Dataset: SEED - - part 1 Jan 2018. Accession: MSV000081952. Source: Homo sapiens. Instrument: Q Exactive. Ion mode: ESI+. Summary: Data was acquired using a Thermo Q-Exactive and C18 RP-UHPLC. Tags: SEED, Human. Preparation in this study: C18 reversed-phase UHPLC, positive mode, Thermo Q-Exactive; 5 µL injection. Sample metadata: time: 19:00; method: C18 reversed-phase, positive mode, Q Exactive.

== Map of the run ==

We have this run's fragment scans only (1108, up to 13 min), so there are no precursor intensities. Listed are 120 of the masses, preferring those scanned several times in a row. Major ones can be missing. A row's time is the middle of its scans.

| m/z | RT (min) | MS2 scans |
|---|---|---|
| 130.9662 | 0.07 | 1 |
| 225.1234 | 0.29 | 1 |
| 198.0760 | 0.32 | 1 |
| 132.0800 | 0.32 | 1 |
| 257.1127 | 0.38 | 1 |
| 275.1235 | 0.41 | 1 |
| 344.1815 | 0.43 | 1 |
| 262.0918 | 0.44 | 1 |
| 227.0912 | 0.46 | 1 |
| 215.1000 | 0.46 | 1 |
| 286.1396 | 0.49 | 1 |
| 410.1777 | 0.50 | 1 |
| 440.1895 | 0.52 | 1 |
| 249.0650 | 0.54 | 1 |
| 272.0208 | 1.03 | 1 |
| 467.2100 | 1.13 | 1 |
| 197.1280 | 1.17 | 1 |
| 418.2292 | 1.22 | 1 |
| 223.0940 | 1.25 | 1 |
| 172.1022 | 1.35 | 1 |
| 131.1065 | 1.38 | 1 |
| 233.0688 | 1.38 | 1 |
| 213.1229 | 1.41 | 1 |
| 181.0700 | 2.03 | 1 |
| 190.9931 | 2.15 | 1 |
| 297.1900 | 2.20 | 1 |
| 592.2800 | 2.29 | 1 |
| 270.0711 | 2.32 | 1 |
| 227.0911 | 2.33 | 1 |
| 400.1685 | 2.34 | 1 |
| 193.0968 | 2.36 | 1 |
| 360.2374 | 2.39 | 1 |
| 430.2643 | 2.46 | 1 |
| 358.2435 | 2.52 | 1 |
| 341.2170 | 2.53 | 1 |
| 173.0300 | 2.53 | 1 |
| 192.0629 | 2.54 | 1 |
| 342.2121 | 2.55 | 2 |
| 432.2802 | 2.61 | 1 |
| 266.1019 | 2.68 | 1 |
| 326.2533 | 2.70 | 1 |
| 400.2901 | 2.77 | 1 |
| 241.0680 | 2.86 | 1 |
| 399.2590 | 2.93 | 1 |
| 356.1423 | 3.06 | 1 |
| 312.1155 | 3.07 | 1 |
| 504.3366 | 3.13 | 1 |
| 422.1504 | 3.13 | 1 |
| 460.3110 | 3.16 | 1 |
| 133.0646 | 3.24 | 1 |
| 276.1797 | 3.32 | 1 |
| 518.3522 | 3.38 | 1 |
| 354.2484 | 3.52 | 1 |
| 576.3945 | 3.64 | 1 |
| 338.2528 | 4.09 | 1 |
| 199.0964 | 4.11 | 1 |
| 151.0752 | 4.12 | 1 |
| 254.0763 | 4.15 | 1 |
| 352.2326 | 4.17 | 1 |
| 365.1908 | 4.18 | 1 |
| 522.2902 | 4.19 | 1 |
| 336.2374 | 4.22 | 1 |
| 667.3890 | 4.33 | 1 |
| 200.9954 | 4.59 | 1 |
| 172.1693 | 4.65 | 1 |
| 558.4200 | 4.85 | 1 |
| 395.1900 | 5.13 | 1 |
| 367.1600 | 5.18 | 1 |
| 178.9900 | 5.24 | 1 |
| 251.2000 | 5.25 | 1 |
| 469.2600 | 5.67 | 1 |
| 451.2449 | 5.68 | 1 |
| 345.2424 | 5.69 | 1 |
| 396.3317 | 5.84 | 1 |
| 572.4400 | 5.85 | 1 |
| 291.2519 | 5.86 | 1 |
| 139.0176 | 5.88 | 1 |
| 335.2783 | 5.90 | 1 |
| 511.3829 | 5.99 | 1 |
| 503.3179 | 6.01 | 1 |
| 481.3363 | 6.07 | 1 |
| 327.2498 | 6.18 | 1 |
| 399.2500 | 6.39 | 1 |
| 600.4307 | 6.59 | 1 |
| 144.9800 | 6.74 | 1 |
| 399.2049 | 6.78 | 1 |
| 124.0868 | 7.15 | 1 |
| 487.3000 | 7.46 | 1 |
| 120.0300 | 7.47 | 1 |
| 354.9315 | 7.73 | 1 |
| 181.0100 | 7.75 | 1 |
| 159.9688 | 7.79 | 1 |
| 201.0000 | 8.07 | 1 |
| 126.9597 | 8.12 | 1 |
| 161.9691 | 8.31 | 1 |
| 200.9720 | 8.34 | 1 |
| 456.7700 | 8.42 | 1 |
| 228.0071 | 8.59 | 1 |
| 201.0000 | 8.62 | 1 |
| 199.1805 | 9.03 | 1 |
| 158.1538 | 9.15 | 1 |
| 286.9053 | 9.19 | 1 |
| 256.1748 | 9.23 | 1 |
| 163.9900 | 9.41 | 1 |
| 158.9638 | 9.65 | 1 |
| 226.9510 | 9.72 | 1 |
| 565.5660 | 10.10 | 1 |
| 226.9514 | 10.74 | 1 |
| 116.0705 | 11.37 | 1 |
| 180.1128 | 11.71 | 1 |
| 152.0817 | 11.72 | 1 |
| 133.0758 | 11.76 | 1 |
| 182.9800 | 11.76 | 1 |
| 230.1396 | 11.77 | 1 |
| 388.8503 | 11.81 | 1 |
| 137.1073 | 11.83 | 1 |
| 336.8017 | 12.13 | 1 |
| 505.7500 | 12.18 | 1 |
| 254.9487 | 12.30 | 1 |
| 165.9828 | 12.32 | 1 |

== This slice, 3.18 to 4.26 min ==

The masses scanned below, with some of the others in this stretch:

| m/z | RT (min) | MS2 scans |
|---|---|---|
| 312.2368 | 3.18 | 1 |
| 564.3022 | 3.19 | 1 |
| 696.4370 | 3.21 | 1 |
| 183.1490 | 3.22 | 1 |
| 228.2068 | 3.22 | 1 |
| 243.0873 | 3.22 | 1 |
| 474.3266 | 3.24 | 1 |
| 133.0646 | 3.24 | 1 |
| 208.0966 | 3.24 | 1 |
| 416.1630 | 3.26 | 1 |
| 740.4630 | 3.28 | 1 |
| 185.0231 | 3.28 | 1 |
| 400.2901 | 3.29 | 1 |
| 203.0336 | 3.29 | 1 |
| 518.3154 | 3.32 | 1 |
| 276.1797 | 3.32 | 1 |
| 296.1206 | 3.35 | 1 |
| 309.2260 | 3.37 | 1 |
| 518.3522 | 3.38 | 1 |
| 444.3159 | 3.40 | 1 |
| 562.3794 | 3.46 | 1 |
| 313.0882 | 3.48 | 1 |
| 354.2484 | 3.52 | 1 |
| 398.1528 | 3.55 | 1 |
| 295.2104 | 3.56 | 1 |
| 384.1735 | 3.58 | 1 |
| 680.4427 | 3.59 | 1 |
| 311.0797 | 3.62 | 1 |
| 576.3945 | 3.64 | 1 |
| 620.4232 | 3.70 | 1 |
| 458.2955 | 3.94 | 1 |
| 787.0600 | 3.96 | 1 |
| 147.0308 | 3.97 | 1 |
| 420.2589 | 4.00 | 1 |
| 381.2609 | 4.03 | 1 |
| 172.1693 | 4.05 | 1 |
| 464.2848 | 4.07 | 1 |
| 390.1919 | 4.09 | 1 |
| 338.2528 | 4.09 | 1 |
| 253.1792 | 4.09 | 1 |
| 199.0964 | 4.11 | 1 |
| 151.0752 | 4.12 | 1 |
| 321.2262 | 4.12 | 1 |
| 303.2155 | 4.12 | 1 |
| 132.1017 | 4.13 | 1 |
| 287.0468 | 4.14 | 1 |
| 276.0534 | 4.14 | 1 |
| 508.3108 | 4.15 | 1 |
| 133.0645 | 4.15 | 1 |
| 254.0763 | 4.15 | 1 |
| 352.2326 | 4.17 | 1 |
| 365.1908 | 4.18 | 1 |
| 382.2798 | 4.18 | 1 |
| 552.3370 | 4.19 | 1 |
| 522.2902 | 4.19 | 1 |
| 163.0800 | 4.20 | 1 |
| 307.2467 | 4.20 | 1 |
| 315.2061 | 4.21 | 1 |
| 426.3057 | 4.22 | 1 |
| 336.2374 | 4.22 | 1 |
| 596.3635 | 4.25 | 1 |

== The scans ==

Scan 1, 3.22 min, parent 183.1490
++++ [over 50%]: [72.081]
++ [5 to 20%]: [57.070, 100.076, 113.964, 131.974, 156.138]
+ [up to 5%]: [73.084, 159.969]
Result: The ion is C10H19N2O+. (p = 1.00).
Peaks: 156.138 C9H18NO+ loss of HCN; 100.076 C5H10NO+ loss of C5H9N; 72.081 C4H10N+ loss of C6H9NO; 57.070 C4H9+ loss of C6H10N2O

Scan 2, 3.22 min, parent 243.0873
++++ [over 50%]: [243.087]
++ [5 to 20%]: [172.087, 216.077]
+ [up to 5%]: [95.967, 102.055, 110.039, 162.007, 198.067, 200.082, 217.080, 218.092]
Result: lumichrome, Cc1cc2nc3[nH]c(=O)[nH]c(=O)c3nc2cc1C; C12H10N4O2, [M+H]+. No standard was run. (p = 0.94). Class: Pteridines and derivatives.
Peaks: 243.087 C12H11N4O2+ (precursor); 216.077 C11H10N3O2+ loss of HCN; 200.082 C11H10N3O+ loss of HNCO; 198.067 C11H8N3O+ loss of CH3NO; 172.087 C10H10N3+ loss of C2HNO2
Structure candidates for C12H10N4O2 [M+H]+, most likely first: lumichrome, Cc1cc2nc3[nH]c(=O)[nH]c(=O)c3nc2cc1C 0.94; not listed 0.06

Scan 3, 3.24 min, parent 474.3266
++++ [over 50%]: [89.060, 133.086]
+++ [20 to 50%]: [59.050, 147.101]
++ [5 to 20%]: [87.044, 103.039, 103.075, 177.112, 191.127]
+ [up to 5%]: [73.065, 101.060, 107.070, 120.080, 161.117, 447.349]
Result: Ion C21H48NO10+, likely [M+NH4]+ of C21H44O10; structure open. (p = 0.99). Class: Organooxygen compounds.
Peaks: 191.127 C9H19O4+; 177.112 C8H17O4+; 147.101 C7H15O3+; 133.086 C6H13O3+; 103.075 C5H11O2+; 103.039 C4H7O3+; 89.060 C4H9O2+; 87.044 C4H7O2+; 73.065 C4H9O+; 59.050 C3H7O+
Structure candidates for C21H44O10 [M+NH4]+, most likely first: CCOCCOCCOCCOCCOCCOCCOCCOCCOCCOC 0.12; not listed 0.88

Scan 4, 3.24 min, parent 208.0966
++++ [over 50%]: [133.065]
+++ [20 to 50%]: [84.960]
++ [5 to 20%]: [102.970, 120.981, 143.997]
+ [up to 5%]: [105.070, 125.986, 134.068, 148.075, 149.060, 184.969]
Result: The ion is C11H14NO3+. (p = 0.99). Class: Carboxylic acids and derivatives.
Peaks: 133.065 C9H9O+ loss of C2H5NO2

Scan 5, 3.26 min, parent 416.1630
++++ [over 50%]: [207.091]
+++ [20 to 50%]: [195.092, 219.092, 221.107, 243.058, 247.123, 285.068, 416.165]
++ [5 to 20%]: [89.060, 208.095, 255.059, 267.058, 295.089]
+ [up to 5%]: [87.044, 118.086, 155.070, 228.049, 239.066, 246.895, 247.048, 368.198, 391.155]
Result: Ion C21H26N3O4S+, likely [M+H]+ of C21H25N3O4S; structure open. (p = 0.95). Class: Benzothiazepines.
Peaks: 416.165 C21H26N3O4S+ (precursor); 368.198 C21H26N3O3+ loss of OS; 295.089 C17H15N2OS+ loss of C4H11NO3; 285.068 C15H13N2O2S+ loss of C6H13NO2; 267.058 C15H11N2OS+ loss of C6H15NO3; 255.059 C14H11N2OS+ loss of C7H15NO3; 247.123 C17H15N2+ loss of C4H11NO4S; 243.058 C13H11N2OS+ loss of C8H15NO3; 228.049 C13H10NOS+ loss of C8H16N2O3; 221.107 C15H13N2+ loss of C6H13NO4S; 219.092 C15H11N2+ loss of C6H15NO4S; 207.091 C14H11N2+; 195.092 C13H11N2+; 155.070 C8H11O3+
Structure candidates for C21H25N3O4S [M+H]+, most likely first: O=S1(=O)c2ccccc2N=C(N2CCN(CCOCCO)CC2)c2ccccc21 0.15; O=S1c2ccccc2N=C(N2CC[N+]([O-])(CCOCCO)CC2)c2ccccc21 (in silico) 0.13; not listed 0.72

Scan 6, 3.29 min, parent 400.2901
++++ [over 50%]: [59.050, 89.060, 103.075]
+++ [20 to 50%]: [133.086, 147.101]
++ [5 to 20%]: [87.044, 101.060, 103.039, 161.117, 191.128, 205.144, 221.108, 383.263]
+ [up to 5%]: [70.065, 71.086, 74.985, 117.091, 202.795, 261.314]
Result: Ion C18H42NO8+, likely [M+NH4]+ of C18H38O8; structure open. (p = 0.99). Class: Organooxygen compounds.
Peaks: 383.263 C18H39O8+ loss of NH3; 205.144 C10H21O4+; 191.128 C9H19O4+; 161.117 C8H17O3+; 147.101 C7H15O3+; 133.086 C6H13O3+; 103.075 C5H11O2+; 103.039 C4H7O3+; 101.060 C5H9O2+; 89.060 C4H9O2+; 87.044 C4H7O2+; 71.086 C5H11+; 59.050 C3H7O+

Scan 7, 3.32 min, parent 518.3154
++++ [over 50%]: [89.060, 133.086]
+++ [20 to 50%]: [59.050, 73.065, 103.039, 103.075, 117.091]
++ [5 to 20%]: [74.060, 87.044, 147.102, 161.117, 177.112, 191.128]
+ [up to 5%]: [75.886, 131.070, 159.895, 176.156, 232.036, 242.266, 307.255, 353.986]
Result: Ion C22H48NO12+, likely [M+NH4]+ of C22H44O12; structure open. (p = 0.93). Class: Carboxylic acids and derivatives.
Peaks: 191.128 C9H19O4+; 177.112 C8H17O4+; 161.117 C8H17O3+; 147.102 C7H15O3+; 133.086 C6H13O3+; 131.070 C6H11O3+; 117.091 C6H13O2+; 103.075 C5H11O2+; 103.039 C4H7O3+; 89.060 C4H9O2+; 87.044 C4H7O2+; 73.065 C4H9O+; 59.050 C3H7O+
Structure candidates for C22H44O12 [M+NH4]+, most likely first: CCOC(=O)COCCOCCOCCOCCOCCOCCOCCOCCOCCO (in silico) 0.16; COC(=O)CCOCCOCCOCCOCCOCCOCCOCCOCCOCCO 0.04; not listed 0.80

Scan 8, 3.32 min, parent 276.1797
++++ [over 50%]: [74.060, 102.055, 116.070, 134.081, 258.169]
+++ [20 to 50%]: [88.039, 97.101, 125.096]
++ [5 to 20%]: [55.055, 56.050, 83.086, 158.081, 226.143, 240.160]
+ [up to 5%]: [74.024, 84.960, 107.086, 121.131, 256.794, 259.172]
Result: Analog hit: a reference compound | CCCCCC(O)CC(=O)NC(CCO)C(=O)O | [M+H]+ | delta +14.0157 | +CH2. Formula C13H25NO5, [M+H]+. Suggests one more CH2 (methylated form or homolog). The formula is firmer than the structure.
Peaks: 258.169 C13H24NO4+ loss of H2O; 240.160 C13H22NO3+ loss of 2 H2O; 226.143 C12H20NO3+; 158.081 C7H12NO3+ loss of C6H14O2; 134.081 C5H12NO3+ loss of C8H14O2; 125.096 C8H13O+ loss of C5H13NO4; 116.070 C5H10NO2+ loss of C8H16O3; 107.086 C8H11+; 102.055 C4H8NO2+ loss of C9H18O3; 97.101 C7H13+ loss of C6H13NO5; 88.039 C3H6NO2+ loss of C10H20O3; 83.086 C6H11+ loss of C7H15NO5; 74.060 C3H8NO+; 74.024 C2H4NO2+; 56.050 C3H6N+; 55.055 C4H7+

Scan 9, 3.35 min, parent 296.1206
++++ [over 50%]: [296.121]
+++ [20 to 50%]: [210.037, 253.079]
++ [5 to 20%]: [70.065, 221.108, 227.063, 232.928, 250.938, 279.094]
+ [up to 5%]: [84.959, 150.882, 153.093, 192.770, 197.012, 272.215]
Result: c1ccc2c(c1)N=C(N1CCNCC1)c1ccccc1S2; C17H17N3S, [M+H]+. No standard was run. (p = 0.97). Class: Benzothiazepines.
Peaks: 296.121 C17H18N3S+ (precursor); 279.094 C17H15N2S+ loss of NH3; 253.079 C15H13N2S+ loss of C2H5N; 227.063 C13H11N2S+ loss of C4H7N; 221.108 C15H13N2+ loss of C2H5NS; 210.037 C13H8NS+ from *C1=Nc2ccccc2Sc2ccccc21; 70.065 C4H8N+
Structure candidates for C17H17N3S [M+H]+, most likely first: c1ccc2c(c1)N=C(N1CCNCC1)c1ccccc1S2 0.97; not listed 0.03

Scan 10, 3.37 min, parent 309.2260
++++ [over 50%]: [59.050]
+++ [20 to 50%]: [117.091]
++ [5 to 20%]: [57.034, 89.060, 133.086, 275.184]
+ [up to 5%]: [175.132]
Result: Ion C15H33O6+, likely [M+H]+ of C15H32O6; structure open. (p = 0.97). Class: Organooxygen compounds.
Peaks: 275.184 C14H27O5+; 133.086 C6H13O3+ loss of C9H20O3; 117.091 C6H13O2+ loss of C9H20O4; 89.060 C4H9O2+; 59.050 C3H7O+; 57.034 C3H5O+
Structure candidates for C15H32O6 [M+H]+, most likely first: PPG (5), CC(O)COC(C)COC(C)COC(C)COC(C)CO 0.28; CC(O)COCC(C)OC(C)COCC(C)OC(C)CO 0.08; CC(O)COC(C)COCC(C)OCC(C)OCC(C)O 0.04; OCCCOCCCOCCCOCCCOCCCO 0.03; not listed 0.57

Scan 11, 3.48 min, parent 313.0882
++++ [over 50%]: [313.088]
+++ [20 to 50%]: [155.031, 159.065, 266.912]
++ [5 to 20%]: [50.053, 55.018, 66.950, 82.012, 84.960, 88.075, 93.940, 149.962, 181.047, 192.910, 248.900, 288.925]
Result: Ion C12H18NaO8+, likely [M+Na]+ of C12H18O8; structure open.

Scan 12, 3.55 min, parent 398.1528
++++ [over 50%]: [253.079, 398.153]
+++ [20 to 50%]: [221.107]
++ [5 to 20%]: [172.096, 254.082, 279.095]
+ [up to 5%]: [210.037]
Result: [M+H]+ of C21H23N3O3S, probably O=C(O)COCCN1CCN(C2=Nc3ccccc3Sc3ccccc32)CC1. (p = 0.74). Class: Benzothiazepines.
Peaks: 398.153 C21H24N3O3S+ (precursor); 279.095 C17H15N2S+ loss of C4H9NO3; 253.079 C15H13N2S+ loss of C6H11NO3; 221.107 C15H13N2+ loss of C6H11NO3S; 172.096 C8H14NO3+
Structure candidates for C21H23N3O3S [M+H]+, most likely first: O=C(O)COCCN1CCN(C2=Nc3ccccc3Sc3ccccc32)CC1 0.74; not listed 0.26

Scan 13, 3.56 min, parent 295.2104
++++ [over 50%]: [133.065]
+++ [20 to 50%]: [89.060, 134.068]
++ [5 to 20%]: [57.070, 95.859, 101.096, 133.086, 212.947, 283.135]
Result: Best ion formula, uncertain: C14H31O6+. (p = 0.70).
Peaks: 133.086 C6H13O3+ loss of C8H18O3; 133.065 C9H9O+; 101.096 C6H13O+ loss of C8H18O5; 89.060 C4H9O2+; 57.070 C4H9+
Structure candidates for C14H30O6 [M+H]+, most likely first: 2-[2-[2-[2-(2-butoxyethoxy)ethoxy]ethoxy]ethoxy]ethanol, CCCCOCCOCCOCCOCCOCCO 0.46; not listed 0.54

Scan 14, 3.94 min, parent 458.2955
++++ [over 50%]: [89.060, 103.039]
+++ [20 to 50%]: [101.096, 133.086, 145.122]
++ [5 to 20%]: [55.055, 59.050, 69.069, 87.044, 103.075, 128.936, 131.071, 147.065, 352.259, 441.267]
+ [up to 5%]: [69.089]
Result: Tentatively CCCCOCCOCCOCCOCCOCCOCCOCCOCC(=O)O (C20H40O10, [M+NH4]+). (p = 0.66). Class: Carboxylic acids and derivatives.
Peaks: 147.065 C6H11O4+; 145.122 C8H17O2+; 133.086 C6H13O3+; 131.071 C6H11O3+; 103.075 C5H11O2+; 103.039 C4H7O3+; 101.096 C6H13O+; 89.060 C4H9O2+; 87.044 C4H7O2+; 69.069 C5H9+; 59.050 C3H7O+; 55.055 C4H7+
Structure candidates for C20H40O10 [M+NH4]+, most likely first: CCCCOCCOCCOCCOCCOCCOCCOCCOCC(=O)O 0.66; not listed 0.34

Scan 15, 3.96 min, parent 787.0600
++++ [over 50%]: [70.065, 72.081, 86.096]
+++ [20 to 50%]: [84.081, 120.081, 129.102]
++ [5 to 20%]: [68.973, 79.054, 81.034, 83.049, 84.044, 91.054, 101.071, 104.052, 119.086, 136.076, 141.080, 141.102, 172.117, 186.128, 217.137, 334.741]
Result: By mass alone: 120.081 C8H10N+, 119.086 C9H11+, 101.071 C4H9N2O+, 91.054 C7H7+, 86.096 C5H12N+, 84.081 C5H10N+, 84.044 C4H6NO+, 83.049 C5H7O+, 81.034 C5H5O+, 79.054 C6H7+, 72.081 C4H10N+, 70.065 C4H8N+. Commonly read as 120.081 (phenylalanine immonium), 86.096 (leucine or isoleucine immonium), 84.081 (lysine or pipecolate immonium), though other structures fit. No formula scored well. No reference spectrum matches.

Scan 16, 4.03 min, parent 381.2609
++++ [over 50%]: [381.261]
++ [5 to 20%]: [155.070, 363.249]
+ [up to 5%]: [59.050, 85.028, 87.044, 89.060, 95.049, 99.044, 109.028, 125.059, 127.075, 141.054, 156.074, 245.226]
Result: Precursor loses H2O to 363.249. By mass alone: 87.044 C4H7O2+, 85.028 C4H5O2+. Candidate ion formulas, none certain: C20H38NaO5+ 0.22. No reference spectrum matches.

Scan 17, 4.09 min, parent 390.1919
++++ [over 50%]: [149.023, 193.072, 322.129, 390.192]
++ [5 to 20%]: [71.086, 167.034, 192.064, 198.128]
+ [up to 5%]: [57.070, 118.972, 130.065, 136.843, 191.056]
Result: Tentatively Roquefortine C, C=CC(C)(C)C12CC3C(O)=NC(=Cc4cnc[nH]4)C(=O)N3C1Nc1ccccc12 or a related isomer (C22H23N5O2, [M+H]+). (p = 0.64).
Peaks: 390.192 C22H24N5O2+ (precursor); 322.129 C17H16N5O2+ loss of C5H8; 198.128 C14H16N+ loss of C8H8N4O2; 193.072 C8H9N4O2+ loss of C14H15N; 71.086 C5H11+; 57.070 C4H9+
Structure candidates for C22H23N5O2 [M+H]+, most likely first: Roquefortine C, C=CC(C)(C)C12CC3C(O)=NC(=Cc4cnc[nH]4)C(=O)N3C1Nc1ccccc12 0.30; CC(C)=CCn1cc(CC2NC(=O)C(=Cc3cnc[nH]3)NC2=O)c2ccccc21 0.07; not listed 0.63

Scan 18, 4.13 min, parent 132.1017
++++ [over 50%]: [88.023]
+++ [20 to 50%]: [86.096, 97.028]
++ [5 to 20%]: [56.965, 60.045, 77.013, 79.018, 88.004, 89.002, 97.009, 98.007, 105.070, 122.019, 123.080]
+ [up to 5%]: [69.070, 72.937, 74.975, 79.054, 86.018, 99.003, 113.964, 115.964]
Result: Ion C6H14NO2+, likely [M+H]+ of C6H13NO2; structure open. Some main peaks are unassigned, so the spectrum may be mixed.

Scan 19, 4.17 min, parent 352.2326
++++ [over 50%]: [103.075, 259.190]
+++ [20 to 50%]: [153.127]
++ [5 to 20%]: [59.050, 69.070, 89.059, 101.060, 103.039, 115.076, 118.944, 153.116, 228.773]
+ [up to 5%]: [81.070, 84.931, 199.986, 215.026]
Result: Ion C16H34NO7+, likely [M+NH4]+ of C16H30O7; structure open. (p = 0.93).
Peaks: 259.190 C14H27O4+ loss of C2H7NO3; 153.127 C10H17O+; 115.076 C6H11O2+; 103.075 C5H11O2+; 103.039 C4H7O3+; 101.060 C5H9O2+; 89.059 C4H9O2+; 81.070 C6H9+; 69.070 C5H9+; 59.050 C3H7O+

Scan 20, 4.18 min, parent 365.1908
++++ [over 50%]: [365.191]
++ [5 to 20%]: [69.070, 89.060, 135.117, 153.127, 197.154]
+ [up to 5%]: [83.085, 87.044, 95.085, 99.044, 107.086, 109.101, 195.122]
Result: By mass alone: 153.127 C10H17O+, 135.117 C10H15+, 109.101 C8H13+, 107.086 C8H11+, 99.044 C5H7O2+, 95.085 C7H11+, 89.060 C4H9O2+, 87.044 C4H7O2+, 83.085 C6H11+, 69.070 C5H9+. Commonly read as 89.060 (polyethylene glycol unit), though other structures fit. No formula scored well. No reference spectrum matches.

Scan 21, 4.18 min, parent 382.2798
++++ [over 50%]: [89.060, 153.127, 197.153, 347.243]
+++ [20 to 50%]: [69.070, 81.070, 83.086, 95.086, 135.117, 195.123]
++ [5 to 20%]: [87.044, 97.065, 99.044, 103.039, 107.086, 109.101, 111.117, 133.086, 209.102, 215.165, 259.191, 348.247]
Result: Ion C18H40NO7+, likely [M+NH4]+ of C18H36O7; structure open. (p = 0.97).
Peaks: 347.243 C18H35O6+ loss of H2O + NH3; 209.102 C8H17O6+ loss of C10H23NO; 197.153 C12H21O2+; 195.123 C8H19O5+ loss of C10H21NO2; 153.127 C10H17O+; 135.117 C10H15+; 133.086 C6H13O3+; 111.117 C8H15+; 109.101 C8H13+; 107.086 C8H11+; 103.039 C4H7O3+; 99.044 C5H7O2+; 97.065 C6H9O+; 95.086 C7H11+; 89.060 C4H9O2+; 87.044 C4H7O2+; 83.086 C6H11+; 81.070 C6H9+; 69.070 C5H9+
Structure candidates for C18H36O7 [M+NH4]+, most likely first: O=C(CCCCCCCCCO)OCCOCCOCCOCCO 0.28; not listed 0.72

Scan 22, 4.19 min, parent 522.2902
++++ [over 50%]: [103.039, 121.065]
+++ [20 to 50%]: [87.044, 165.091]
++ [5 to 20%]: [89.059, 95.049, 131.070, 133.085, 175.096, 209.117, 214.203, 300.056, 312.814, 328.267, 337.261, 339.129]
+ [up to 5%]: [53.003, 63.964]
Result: Ion C24H44NO11+, likely [M+NH4]+ of C24H40O11; structure open. (p = 0.96). Class: Phenol ethers.
Peaks: 339.129 C13H23O10+ loss of C11H21NO; 300.056 C8H14NO11+; 209.117 C12H17O3+; 175.096 C8H15O4+; 165.091 C10H13O2+; 133.085 C6H13O3+; 131.070 C6H11O3+; 121.065 C8H9O+; 103.039 C4H7O3+; 95.049 C6H7O+; 89.059 C4H9O2+; 87.044 C4H7O2+; 53.003 C3HO+
Structure candidates for C24H40O11 [M+NH4]+, most likely first: O=C(O)COCCOCCOCCOCCOCCOCCOCCOCCOc1ccccc1 0.27; not listed 0.73

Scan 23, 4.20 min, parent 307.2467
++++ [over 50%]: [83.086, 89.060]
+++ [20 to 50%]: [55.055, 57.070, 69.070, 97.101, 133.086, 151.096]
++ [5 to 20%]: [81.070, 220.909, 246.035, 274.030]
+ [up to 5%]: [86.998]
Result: Ion C16H35O5+, likely [M+H]+ of C16H34O5; structure open. (p = 0.92).
Peaks: 151.096 C6H15O4+ loss of C10H20O; 133.086 C6H13O3+ loss of C10H22O2; 97.101 C7H13+; 89.060 C4H9O2+; 83.086 C6H11+; 81.070 C6H9+; 69.070 C5H9+; 57.070 C4H9+; 55.055 C4H7+
Structure candidates for C16H34O5 [M+H]+, most likely first: 10-[2-[2-(2-hydroxyethoxy)ethoxy]ethoxy]decan-1-ol, OCCCCCCCCCCOCCOCCOCCO (in silico) 0.13; not listed 0.87

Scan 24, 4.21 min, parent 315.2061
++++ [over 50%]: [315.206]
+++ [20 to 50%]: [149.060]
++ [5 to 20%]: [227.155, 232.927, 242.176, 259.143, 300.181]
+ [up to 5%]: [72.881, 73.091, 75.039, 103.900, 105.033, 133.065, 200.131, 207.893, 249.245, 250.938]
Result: Best ion formula, uncertain: C19H27N2O2+. (p = 0.86).
Peaks: 315.206 C19H27N2O2+ (precursor); 300.181 C18H24N2O2+•; 259.143 C15H19N2O2+ loss of C4H8; 242.176 C16H22N2+•; 227.155 C15H19N2+ loss of C4H8O2; 200.131 C13H16N2+•; 149.060 C9H9O2+ loss of C10H18N2; 133.065 C9H9O+ loss of C10H18N2O; 105.033 C7H5O+

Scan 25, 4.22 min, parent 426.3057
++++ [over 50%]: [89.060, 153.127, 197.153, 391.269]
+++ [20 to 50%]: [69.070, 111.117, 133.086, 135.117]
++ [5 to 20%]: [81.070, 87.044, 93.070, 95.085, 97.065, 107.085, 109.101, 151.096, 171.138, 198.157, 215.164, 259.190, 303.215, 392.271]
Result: Ion C20H44NO8+, likely [M+NH4]+ of C20H40O8; structure open. (p = 0.97).
Peaks: 391.269 C20H39O7+ loss of H2O + NH3; 215.164 C12H23O3+; 197.153 C12H21O2+; 171.138 C10H19O2+; 153.127 C10H17O+; 151.096 C6H15O4+; 135.117 C10H15+; 133.086 C6H13O3+; 111.117 C8H15+; 109.101 C8H13+; 107.085 C8H11+; 97.065 C6H9O+; 95.085 C7H11+; 93.070 C7H9+; 89.060 C4H9O2+; 87.044 C4H7O2+; 81.070 C6H9+; 69.070 C5H9+
Structure candidates for C20H40O8 [M+NH4]+, most likely first: O=C(CCCCCCCCCO)OCCOCCOCCOCCOCCO (in silico) 0.11; not listed 0.89

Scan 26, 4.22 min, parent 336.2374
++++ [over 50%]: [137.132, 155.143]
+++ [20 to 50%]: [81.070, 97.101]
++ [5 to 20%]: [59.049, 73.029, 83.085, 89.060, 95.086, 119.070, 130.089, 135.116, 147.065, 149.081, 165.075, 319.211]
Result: Ion C16H34NO6+, likely [M+NH4]+ of C16H30O6; structure open. (p = 0.98).
Peaks: 319.211 C16H31O6+ loss of NH3; 165.075 C6H13O5+ loss of C10H21NO; 155.143 C10H19O+ loss of C6H15NO5; 149.081 C6H13O4+ loss of C10H21NO2; 147.065 C6H11O4+ loss of C10H23NO2; 137.132 C10H17+; 135.116 C10H15+; 119.070 C5H11O3+; 97.101 C7H13+; 95.086 C7H11+; 89.060 C4H9O2+; 83.085 C6H11+; 81.070 C6H9+; 73.029 C3H5O2+; 59.049 C3H7O+

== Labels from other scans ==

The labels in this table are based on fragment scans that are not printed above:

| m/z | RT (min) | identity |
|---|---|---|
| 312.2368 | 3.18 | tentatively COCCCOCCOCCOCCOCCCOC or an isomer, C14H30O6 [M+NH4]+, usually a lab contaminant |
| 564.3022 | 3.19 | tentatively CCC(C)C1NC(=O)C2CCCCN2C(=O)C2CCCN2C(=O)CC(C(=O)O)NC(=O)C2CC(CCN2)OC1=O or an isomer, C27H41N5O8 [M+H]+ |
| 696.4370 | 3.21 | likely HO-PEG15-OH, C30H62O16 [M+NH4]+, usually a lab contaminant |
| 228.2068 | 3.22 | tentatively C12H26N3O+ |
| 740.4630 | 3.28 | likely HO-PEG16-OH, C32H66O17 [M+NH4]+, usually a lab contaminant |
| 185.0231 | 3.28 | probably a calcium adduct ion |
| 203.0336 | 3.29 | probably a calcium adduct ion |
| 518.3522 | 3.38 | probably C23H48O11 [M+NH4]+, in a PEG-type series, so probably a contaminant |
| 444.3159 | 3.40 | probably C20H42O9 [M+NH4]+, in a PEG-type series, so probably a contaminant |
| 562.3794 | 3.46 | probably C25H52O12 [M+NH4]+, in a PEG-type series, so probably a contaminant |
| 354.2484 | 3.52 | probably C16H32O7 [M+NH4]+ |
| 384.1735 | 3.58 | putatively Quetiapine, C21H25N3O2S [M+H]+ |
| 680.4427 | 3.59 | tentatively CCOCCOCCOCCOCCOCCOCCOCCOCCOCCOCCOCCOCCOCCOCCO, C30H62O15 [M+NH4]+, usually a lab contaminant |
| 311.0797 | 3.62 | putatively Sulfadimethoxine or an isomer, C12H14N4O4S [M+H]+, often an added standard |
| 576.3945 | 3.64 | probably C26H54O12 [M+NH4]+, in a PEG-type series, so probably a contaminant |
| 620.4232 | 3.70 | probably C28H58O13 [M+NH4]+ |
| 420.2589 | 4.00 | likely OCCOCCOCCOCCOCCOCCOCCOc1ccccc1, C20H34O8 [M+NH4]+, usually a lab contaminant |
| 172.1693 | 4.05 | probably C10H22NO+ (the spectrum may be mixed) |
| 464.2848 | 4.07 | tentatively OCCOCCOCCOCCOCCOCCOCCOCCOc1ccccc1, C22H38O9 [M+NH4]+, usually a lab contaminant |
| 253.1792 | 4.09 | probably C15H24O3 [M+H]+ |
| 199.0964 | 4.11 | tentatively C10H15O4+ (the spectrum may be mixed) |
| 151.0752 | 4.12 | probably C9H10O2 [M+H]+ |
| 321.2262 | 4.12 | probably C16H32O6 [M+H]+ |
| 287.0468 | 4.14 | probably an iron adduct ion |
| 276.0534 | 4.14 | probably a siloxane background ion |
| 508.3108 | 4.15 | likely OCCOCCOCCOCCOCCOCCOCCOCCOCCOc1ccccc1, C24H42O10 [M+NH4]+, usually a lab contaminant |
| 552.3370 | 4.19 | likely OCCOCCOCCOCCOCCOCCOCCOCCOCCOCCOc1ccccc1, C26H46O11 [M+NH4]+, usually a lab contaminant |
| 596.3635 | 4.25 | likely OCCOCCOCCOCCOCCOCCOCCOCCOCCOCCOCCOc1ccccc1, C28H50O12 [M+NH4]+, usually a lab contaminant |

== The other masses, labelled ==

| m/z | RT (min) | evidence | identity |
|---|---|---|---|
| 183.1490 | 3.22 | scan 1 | C10H19N2O+ |
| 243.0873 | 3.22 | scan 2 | lumichrome, C12H10N4O2 [M+H]+ |
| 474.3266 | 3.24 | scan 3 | probably C21H44O10 [M+NH4]+, in a PEG-type series, so probably a contaminant |
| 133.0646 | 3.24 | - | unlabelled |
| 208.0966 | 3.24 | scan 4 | C11H14NO3+ |
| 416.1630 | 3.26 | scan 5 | probably C21H25N3O4S [M+H]+ |
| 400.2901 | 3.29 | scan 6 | probably C18H38O8 [M+NH4]+, in a PEG-type series, so probably a contaminant |
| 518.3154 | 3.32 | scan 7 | probably C22H44O12 [M+NH4]+ |
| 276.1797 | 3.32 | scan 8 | probably C13H25NO5 [M+H]+ |
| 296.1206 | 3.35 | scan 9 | c1ccc2c(c1)N=C(N1CCNCC1)c1ccccc1S2, C17H17N3S [M+H]+ |
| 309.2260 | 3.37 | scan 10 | probably C15H32O6 [M+H]+ |
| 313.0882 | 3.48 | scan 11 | probably C12H18O8 [M+Na]+ |
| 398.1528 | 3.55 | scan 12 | likely O=C(O)COCCN1CCN(C2=Nc3ccccc3Sc3ccccc32)CC1, C21H23N3O3S [M+H]+ |
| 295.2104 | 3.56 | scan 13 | tentatively C14H31O6+ |
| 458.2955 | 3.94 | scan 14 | tentatively CCCCOCCOCCOCCOCCOCCOCCOCCOCC(=O)O, C20H40O10 [M+NH4]+, usually a lab contaminant |
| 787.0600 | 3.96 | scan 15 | unlabelled |
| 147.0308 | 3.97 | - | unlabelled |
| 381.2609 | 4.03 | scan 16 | unlabelled |
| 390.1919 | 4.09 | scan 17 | tentatively Roquefortine C or an isomer, C22H23N5O2 [M+H]+ |
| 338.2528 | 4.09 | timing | probably [M+NH4]+ of the molecule that gives 321.2262 (C16H32O6) |
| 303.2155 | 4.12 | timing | probably [M+H-H2O]+ of the molecule that gives 321.2262 (C16H32O6) |
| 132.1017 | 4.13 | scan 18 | probably C6H13NO2 [M+H]+ (the spectrum may be mixed) |
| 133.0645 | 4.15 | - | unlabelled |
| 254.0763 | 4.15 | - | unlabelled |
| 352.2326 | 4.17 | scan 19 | probably C16H30O7 [M+NH4]+ |
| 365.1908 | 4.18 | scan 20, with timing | probably [M+2Na-H]+ of the molecule that gives 321.2262 (C16H32O6) |
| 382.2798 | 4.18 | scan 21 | probably C18H36O7 [M+NH4]+, in a PEG-type series, so probably a contaminant |
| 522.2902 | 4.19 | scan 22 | probably C24H40O11 [M+NH4]+ |
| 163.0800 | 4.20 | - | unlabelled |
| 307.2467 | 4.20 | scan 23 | probably C16H34O5 [M+H]+ |
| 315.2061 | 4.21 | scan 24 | tentatively C19H27N2O2+ |
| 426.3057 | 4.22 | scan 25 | probably C20H40O8 [M+NH4]+, in a PEG-type series, so probably a contaminant |
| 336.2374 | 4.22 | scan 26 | probably C16H30O6 [M+NH4]+ |

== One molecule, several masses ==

- At 4.12 min, 4 masses probably come from one molecule, C16H32O6: 321.2262 [M+H]+, 338.2528 [M+NH4]+, 303.2155 [M+H-H2O]+ and 365.1908 [M+2Na-H]+.